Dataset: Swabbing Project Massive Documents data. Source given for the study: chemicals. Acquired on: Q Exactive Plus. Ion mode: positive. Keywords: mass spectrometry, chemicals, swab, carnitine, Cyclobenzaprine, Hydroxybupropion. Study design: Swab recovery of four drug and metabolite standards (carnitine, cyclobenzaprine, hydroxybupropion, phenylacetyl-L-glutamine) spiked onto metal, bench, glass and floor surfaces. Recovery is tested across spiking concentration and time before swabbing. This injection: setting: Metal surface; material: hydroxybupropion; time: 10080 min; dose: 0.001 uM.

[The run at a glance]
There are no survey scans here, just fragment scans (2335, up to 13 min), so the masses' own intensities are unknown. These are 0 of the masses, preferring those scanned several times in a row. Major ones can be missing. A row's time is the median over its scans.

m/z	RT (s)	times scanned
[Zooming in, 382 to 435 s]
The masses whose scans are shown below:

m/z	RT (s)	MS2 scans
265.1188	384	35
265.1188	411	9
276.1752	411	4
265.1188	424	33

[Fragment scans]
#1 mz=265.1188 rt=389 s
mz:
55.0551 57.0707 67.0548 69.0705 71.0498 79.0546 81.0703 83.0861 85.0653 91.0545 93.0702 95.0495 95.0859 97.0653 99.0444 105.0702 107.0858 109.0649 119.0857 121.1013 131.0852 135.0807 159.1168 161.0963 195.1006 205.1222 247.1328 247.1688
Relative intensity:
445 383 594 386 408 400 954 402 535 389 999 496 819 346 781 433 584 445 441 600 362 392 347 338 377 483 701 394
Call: The ion is C13H17N2O4+.
Fragment ions: m/z 55.0551 C4H7+; m/z 57.0707 C4H9+; m/z 67.0548 C5H7+; m/z 69.0705 C5H9+; m/z 71.0498 C4H7O+; m/z 79.0546 C6H7+; m/z 81.0703 C6H9+; m/z 83.0861 C6H11+; m/z 85.0653 C5H9O+; m/z 91.0545 C7H7+; m/z 93.0702 C7H9+; m/z 95.0495 C6H7O+; m/z 95.0859 C7H11+; m/z 97.0653 C6H9O+; m/z 99.0444 C5H7O2+; m/z 105.0702 C8H9+; m/z 107.0858 C8H11+; m/z 109.0649 C7H9O+; m/z 119.0857 C9H11+; m/z 121.1013 C9H13+; m/z 131.0852 C10H11+; m/z 135.0807 C9H11O+; m/z 159.1168 C12H15+; m/z 161.0963 C11H13O+; m/z 195.1006 C11H15O3+

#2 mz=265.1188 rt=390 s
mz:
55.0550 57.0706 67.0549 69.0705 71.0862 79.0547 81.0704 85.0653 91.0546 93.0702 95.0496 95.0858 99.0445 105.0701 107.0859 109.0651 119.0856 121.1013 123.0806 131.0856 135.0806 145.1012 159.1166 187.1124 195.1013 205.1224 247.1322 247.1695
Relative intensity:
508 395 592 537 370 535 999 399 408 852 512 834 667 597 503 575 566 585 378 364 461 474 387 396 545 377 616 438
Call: The ion is C13H17N2O4+.
Fragment ions: m/z 55.0550 C4H7+; m/z 57.0706 C4H9+; m/z 67.0549 C5H7+; m/z 69.0705 C5H9+; m/z 71.0862 C5H11+; m/z 79.0547 C6H7+; m/z 81.0704 C6H9+; m/z 85.0653 C5H9O+; m/z 91.0546 C7H7+; m/z 93.0702 C7H9+; m/z 95.0496 C6H7O+; m/z 95.0858 C7H11+; m/z 99.0445 C5H7O2+; m/z 105.0701 C8H9+; m/z 107.0859 C8H11+; m/z 109.0651 C7H9O+; m/z 119.0856 C9H11+; m/z 121.1013 C9H13+; m/z 123.0806 C8H11O+; m/z 131.0856 C10H11+; m/z 135.0806 C9H11O+; m/z 145.1012 C11H13+; m/z 159.1166 C12H15+; m/z 195.1013 C11H15O3+

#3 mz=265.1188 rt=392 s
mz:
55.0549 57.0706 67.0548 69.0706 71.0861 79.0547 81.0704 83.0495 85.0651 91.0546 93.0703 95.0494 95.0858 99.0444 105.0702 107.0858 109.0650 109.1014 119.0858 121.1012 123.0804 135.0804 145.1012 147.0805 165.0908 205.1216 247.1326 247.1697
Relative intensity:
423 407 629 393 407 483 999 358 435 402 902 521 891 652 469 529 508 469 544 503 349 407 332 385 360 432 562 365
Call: The ion is C13H17N2O4+.
Fragment ions: m/z 55.0549 C4H7+; m/z 57.0706 C4H9+; m/z 67.0548 C5H7+; m/z 69.0706 C5H9+; m/z 71.0861 C5H11+; m/z 79.0547 C6H7+; m/z 81.0704 C6H9+; m/z 83.0495 C5H7O+; m/z 85.0651 C5H9O+; m/z 91.0546 C7H7+; m/z 93.0703 C7H9+; m/z 95.0494 C6H7O+; m/z 95.0858 C7H11+; m/z 99.0444 C5H7O2+; m/z 105.0702 C8H9+; m/z 107.0858 C8H11+; m/z 109.0650 C7H9O+; m/z 109.1014 C8H13+; m/z 119.0858 C9H11+; m/z 121.1012 C9H13+; m/z 123.0804 C8H11O+; m/z 135.0804 C9H11O+; m/z 145.1012 C11H13+; m/z 147.0805 C10H11O+; m/z 165.0908 C10H13O2+

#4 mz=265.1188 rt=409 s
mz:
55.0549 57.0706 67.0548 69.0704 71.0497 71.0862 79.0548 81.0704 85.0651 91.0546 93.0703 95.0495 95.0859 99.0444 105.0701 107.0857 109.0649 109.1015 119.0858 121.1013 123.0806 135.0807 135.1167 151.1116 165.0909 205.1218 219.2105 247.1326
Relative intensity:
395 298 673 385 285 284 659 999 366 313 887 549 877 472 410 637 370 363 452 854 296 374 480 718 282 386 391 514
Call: The ion is C13H17N2O4+.
Fragment ions: m/z 55.0549 C4H7+; m/z 57.0706 C4H9+; m/z 67.0548 C5H7+; m/z 69.0704 C5H9+; m/z 71.0497 C4H7O+; m/z 71.0862 C5H11+; m/z 79.0548 C6H7+; m/z 81.0704 C6H9+; m/z 85.0651 C5H9O+; m/z 91.0546 C7H7+; m/z 93.0703 C7H9+; m/z 95.0495 C6H7O+; m/z 95.0859 C7H11+; m/z 99.0444 C5H7O2+; m/z 105.0701 C8H9+; m/z 107.0857 C8H11+; m/z 109.0649 C7H9O+; m/z 109.1015 C8H13+; m/z 119.0858 C9H11+; m/z 121.1013 C9H13+; m/z 123.0806 C8H11O+; m/z 135.0807 C9H11O+; m/z 135.1167 C10H15+; m/z 151.1116 C10H15O+; m/z 165.0909 C10H13O2+

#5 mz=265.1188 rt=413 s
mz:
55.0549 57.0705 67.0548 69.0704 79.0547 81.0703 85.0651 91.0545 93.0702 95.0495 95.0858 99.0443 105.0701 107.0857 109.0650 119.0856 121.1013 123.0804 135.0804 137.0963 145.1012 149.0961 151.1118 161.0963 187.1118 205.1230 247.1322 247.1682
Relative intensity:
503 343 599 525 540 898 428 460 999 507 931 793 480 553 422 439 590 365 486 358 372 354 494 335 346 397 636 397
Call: The ion is C13H17N2O4+.
Fragment ions: m/z 55.0549 C4H7+; m/z 57.0705 C4H9+; m/z 67.0548 C5H7+; m/z 69.0704 C5H9+; m/z 79.0547 C6H7+; m/z 81.0703 C6H9+; m/z 85.0651 C5H9O+; m/z 91.0545 C7H7+; m/z 93.0702 C7H9+; m/z 95.0495 C6H7O+; m/z 95.0858 C7H11+; m/z 99.0443 C5H7O2+; m/z 105.0701 C8H9+; m/z 107.0857 C8H11+; m/z 109.0650 C7H9O+; m/z 119.0856 C9H11+; m/z 121.1013 C9H13+; m/z 123.0804 C8H11O+; m/z 135.0804 C9H11O+; m/z 137.0963 C9H13O+; m/z 145.1012 C11H13+; m/z 149.0961 C10H13O+; m/z 151.1118 C10H15O+; m/z 161.0963 C11H13O+

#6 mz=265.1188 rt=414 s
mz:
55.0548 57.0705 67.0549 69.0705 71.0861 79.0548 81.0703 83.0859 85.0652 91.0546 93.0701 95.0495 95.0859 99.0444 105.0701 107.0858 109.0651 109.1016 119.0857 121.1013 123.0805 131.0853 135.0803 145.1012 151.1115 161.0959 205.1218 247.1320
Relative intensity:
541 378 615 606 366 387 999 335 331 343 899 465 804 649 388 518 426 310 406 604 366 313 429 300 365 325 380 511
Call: The ion is C13H17N2O4+.
Fragment ions: m/z 55.0548 C4H7+; m/z 57.0705 C4H9+; m/z 67.0549 C5H7+; m/z 69.0705 C5H9+; m/z 71.0861 C5H11+; m/z 79.0548 C6H7+; m/z 81.0703 C6H9+; m/z 83.0859 C6H11+; m/z 85.0652 C5H9O+; m/z 91.0546 C7H7+; m/z 93.0701 C7H9+; m/z 95.0495 C6H7O+; m/z 95.0859 C7H11+; m/z 99.0444 C5H7O2+; m/z 105.0701 C8H9+; m/z 107.0858 C8H11+; m/z 109.0651 C7H9O+; m/z 109.1016 C8H13+; m/z 119.0857 C9H11+; m/z 121.1013 C9H13+; m/z 123.0805 C8H11O+; m/z 131.0853 C10H11+; m/z 135.0803 C9H11O+; m/z 145.1012 C11H13+; m/z 151.1115 C10H15O+; m/z 161.0959 C11H13O+

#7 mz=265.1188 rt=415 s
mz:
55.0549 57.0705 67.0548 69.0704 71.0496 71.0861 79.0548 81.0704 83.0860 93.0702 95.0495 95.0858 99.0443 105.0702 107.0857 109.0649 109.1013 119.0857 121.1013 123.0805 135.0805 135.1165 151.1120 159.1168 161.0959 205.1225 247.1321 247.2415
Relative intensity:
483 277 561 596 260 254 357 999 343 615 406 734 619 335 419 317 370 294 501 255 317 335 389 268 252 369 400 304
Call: The ion is C13H17N2O4+.
Fragment ions: m/z 55.0549 C4H7+; m/z 57.0705 C4H9+; m/z 67.0548 C5H7+; m/z 69.0704 C5H9+; m/z 71.0496 C4H7O+; m/z 71.0861 C5H11+; m/z 79.0548 C6H7+; m/z 81.0704 C6H9+; m/z 83.0860 C6H11+; m/z 93.0702 C7H9+; m/z 95.0495 C6H7O+; m/z 95.0858 C7H11+; m/z 99.0443 C5H7O2+; m/z 105.0702 C8H9+; m/z 107.0857 C8H11+; m/z 109.0649 C7H9O+; m/z 109.1013 C8H13+; m/z 119.0857 C9H11+; m/z 121.1013 C9H13+; m/z 123.0805 C8H11O+; m/z 135.0805 C9H11O+; m/z 135.1165 C10H15+; m/z 151.1120 C10H15O+; m/z 159.1168 C12H15+; m/z 161.0959 C11H13O+

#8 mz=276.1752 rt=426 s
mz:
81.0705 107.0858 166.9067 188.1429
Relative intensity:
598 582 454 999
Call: The ion is C20H22N+.
Ranked candidates: N-([biphenyl]-2-yl)-3-cyclopentylpropanamide, O=C(CCC1CCCC1)Nc1ccccc1-c1ccccc1 as [M+H-H2O]+, p=0.28; 2-(2,5-dimethylcyclohexa-2,4-dien-1-yl)-N-phenylaniline, CC1=CC=C(C)C(c2ccccc2Nc2ccccc2)C1 as [M+H]+, p=0.07; something else, p=0.65
Fragment ions: m/z 81.0705 C6H9+; m/z 107.0858 C8H11+; m/z 188.1429 C13H18N+

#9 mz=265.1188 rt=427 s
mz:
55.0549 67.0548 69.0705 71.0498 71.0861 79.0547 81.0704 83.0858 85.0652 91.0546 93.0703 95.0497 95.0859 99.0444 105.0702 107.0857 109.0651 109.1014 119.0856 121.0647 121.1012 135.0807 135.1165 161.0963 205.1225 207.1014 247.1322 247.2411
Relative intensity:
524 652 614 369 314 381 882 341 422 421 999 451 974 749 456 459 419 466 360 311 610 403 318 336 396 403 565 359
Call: The ion is C13H17N2O4+.
Fragment ions: m/z 55.0549 C4H7+; m/z 67.0548 C5H7+; m/z 69.0705 C5H9+; m/z 71.0498 C4H7O+; m/z 71.0861 C5H11+; m/z 79.0547 C6H7+; m/z 81.0704 C6H9+; m/z 83.0858 C6H11+; m/z 85.0652 C5H9O+; m/z 91.0546 C7H7+; m/z 93.0703 C7H9+; m/z 95.0497 C6H7O+; m/z 95.0859 C7H11+; m/z 99.0444 C5H7O2+; m/z 105.0702 C8H9+; m/z 107.0857 C8H11+; m/z 109.0651 C7H9O+; m/z 109.1014 C8H13+; m/z 119.0856 C9H11+; m/z 121.0647 C8H9O+; m/z 121.1012 C9H13+; m/z 135.0807 C9H11O+; m/z 135.1165 C10H15+; m/z 161.0963 C11H13O+; m/z 207.1014 C12H15O3+

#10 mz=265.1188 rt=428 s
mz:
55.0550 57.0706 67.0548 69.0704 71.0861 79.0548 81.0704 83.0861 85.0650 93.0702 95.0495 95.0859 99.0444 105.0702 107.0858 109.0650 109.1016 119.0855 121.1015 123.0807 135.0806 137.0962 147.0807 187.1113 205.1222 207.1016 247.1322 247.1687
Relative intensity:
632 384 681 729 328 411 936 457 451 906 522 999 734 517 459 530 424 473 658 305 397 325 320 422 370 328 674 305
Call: The ion is C13H17N2O4+.
Fragment ions: m/z 55.0550 C4H7+; m/z 57.0706 C4H9+; m/z 67.0548 C5H7+; m/z 69.0704 C5H9+; m/z 71.0861 C5H11+; m/z 79.0548 C6H7+; m/z 81.0704 C6H9+; m/z 83.0861 C6H11+; m/z 85.0650 C5H9O+; m/z 93.0702 C7H9+; m/z 95.0495 C6H7O+; m/z 95.0859 C7H11+; m/z 99.0444 C5H7O2+; m/z 105.0702 C8H9+; m/z 107.0858 C8H11+; m/z 109.0650 C7H9O+; m/z 109.1016 C8H13+; m/z 119.0855 C9H11+; m/z 121.1015 C9H13+; m/z 123.0807 C8H11O+; m/z 135.0806 C9H11O+; m/z 137.0962 C9H13O+; m/z 147.0807 C10H11O+; m/z 207.1016 C12H15O3+

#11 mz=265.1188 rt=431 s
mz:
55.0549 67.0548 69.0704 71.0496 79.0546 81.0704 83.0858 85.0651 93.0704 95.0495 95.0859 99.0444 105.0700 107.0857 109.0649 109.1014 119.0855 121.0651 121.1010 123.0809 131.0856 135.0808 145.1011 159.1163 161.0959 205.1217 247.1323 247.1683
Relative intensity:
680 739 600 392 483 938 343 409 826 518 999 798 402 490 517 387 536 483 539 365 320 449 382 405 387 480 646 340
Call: The ion is C13H17N2O4+.
Fragment ions: m/z 55.0549 C4H7+; m/z 67.0548 C5H7+; m/z 69.0704 C5H9+; m/z 71.0496 C4H7O+; m/z 79.0546 C6H7+; m/z 81.0704 C6H9+; m/z 83.0858 C6H11+; m/z 85.0651 C5H9O+; m/z 93.0704 C7H9+; m/z 95.0495 C6H7O+; m/z 95.0859 C7H11+; m/z 99.0444 C5H7O2+; m/z 105.0700 C8H9+; m/z 107.0857 C8H11+; m/z 109.0649 C7H9O+; m/z 109.1014 C8H13+; m/z 119.0855 C9H11+; m/z 121.0651 C8H9O+; m/z 121.1010 C9H13+; m/z 123.0809 C8H11O+; m/z 131.0856 C10H11+; m/z 135.0808 C9H11O+; m/z 145.1011 C11H13+; m/z 159.1163 C12H15+; m/z 161.0959 C11H13O+

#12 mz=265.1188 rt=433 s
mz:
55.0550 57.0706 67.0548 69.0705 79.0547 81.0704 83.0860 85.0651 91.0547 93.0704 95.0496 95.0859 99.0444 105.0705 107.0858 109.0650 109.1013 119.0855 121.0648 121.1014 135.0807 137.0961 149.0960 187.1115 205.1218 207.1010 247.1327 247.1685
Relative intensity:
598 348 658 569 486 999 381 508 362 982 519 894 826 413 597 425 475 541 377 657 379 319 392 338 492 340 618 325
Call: The ion is C13H17N2O4+.
Fragment ions: m/z 55.0550 C4H7+; m/z 57.0706 C4H9+; m/z 67.0548 C5H7+; m/z 69.0705 C5H9+; m/z 79.0547 C6H7+; m/z 81.0704 C6H9+; m/z 83.0860 C6H11+; m/z 85.0651 C5H9O+; m/z 91.0547 C7H7+; m/z 93.0704 C7H9+; m/z 95.0496 C6H7O+; m/z 95.0859 C7H11+; m/z 99.0444 C5H7O2+; m/z 105.0705 C8H9+; m/z 107.0858 C8H11+; m/z 109.0650 C7H9O+; m/z 109.1013 C8H13+; m/z 119.0855 C9H11+; m/z 121.0648 C8H9O+; m/z 121.1014 C9H13+; m/z 135.0807 C9H11O+; m/z 137.0961 C9H13O+; m/z 149.0960 C10H13O+; m/z 207.1010 C12H15O3+

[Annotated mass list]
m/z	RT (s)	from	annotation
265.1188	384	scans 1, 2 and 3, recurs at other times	C13H17N2O4+ (perhaps background, or a peak's tail)
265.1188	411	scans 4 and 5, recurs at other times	C13H17N2O4+ (perhaps background, or a peak's tail)
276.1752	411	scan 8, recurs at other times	C20H22N+ (perhaps background, or a peak's tail)
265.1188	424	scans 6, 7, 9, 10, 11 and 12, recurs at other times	C13H17N2O4+ (perhaps background, or a peak's tail)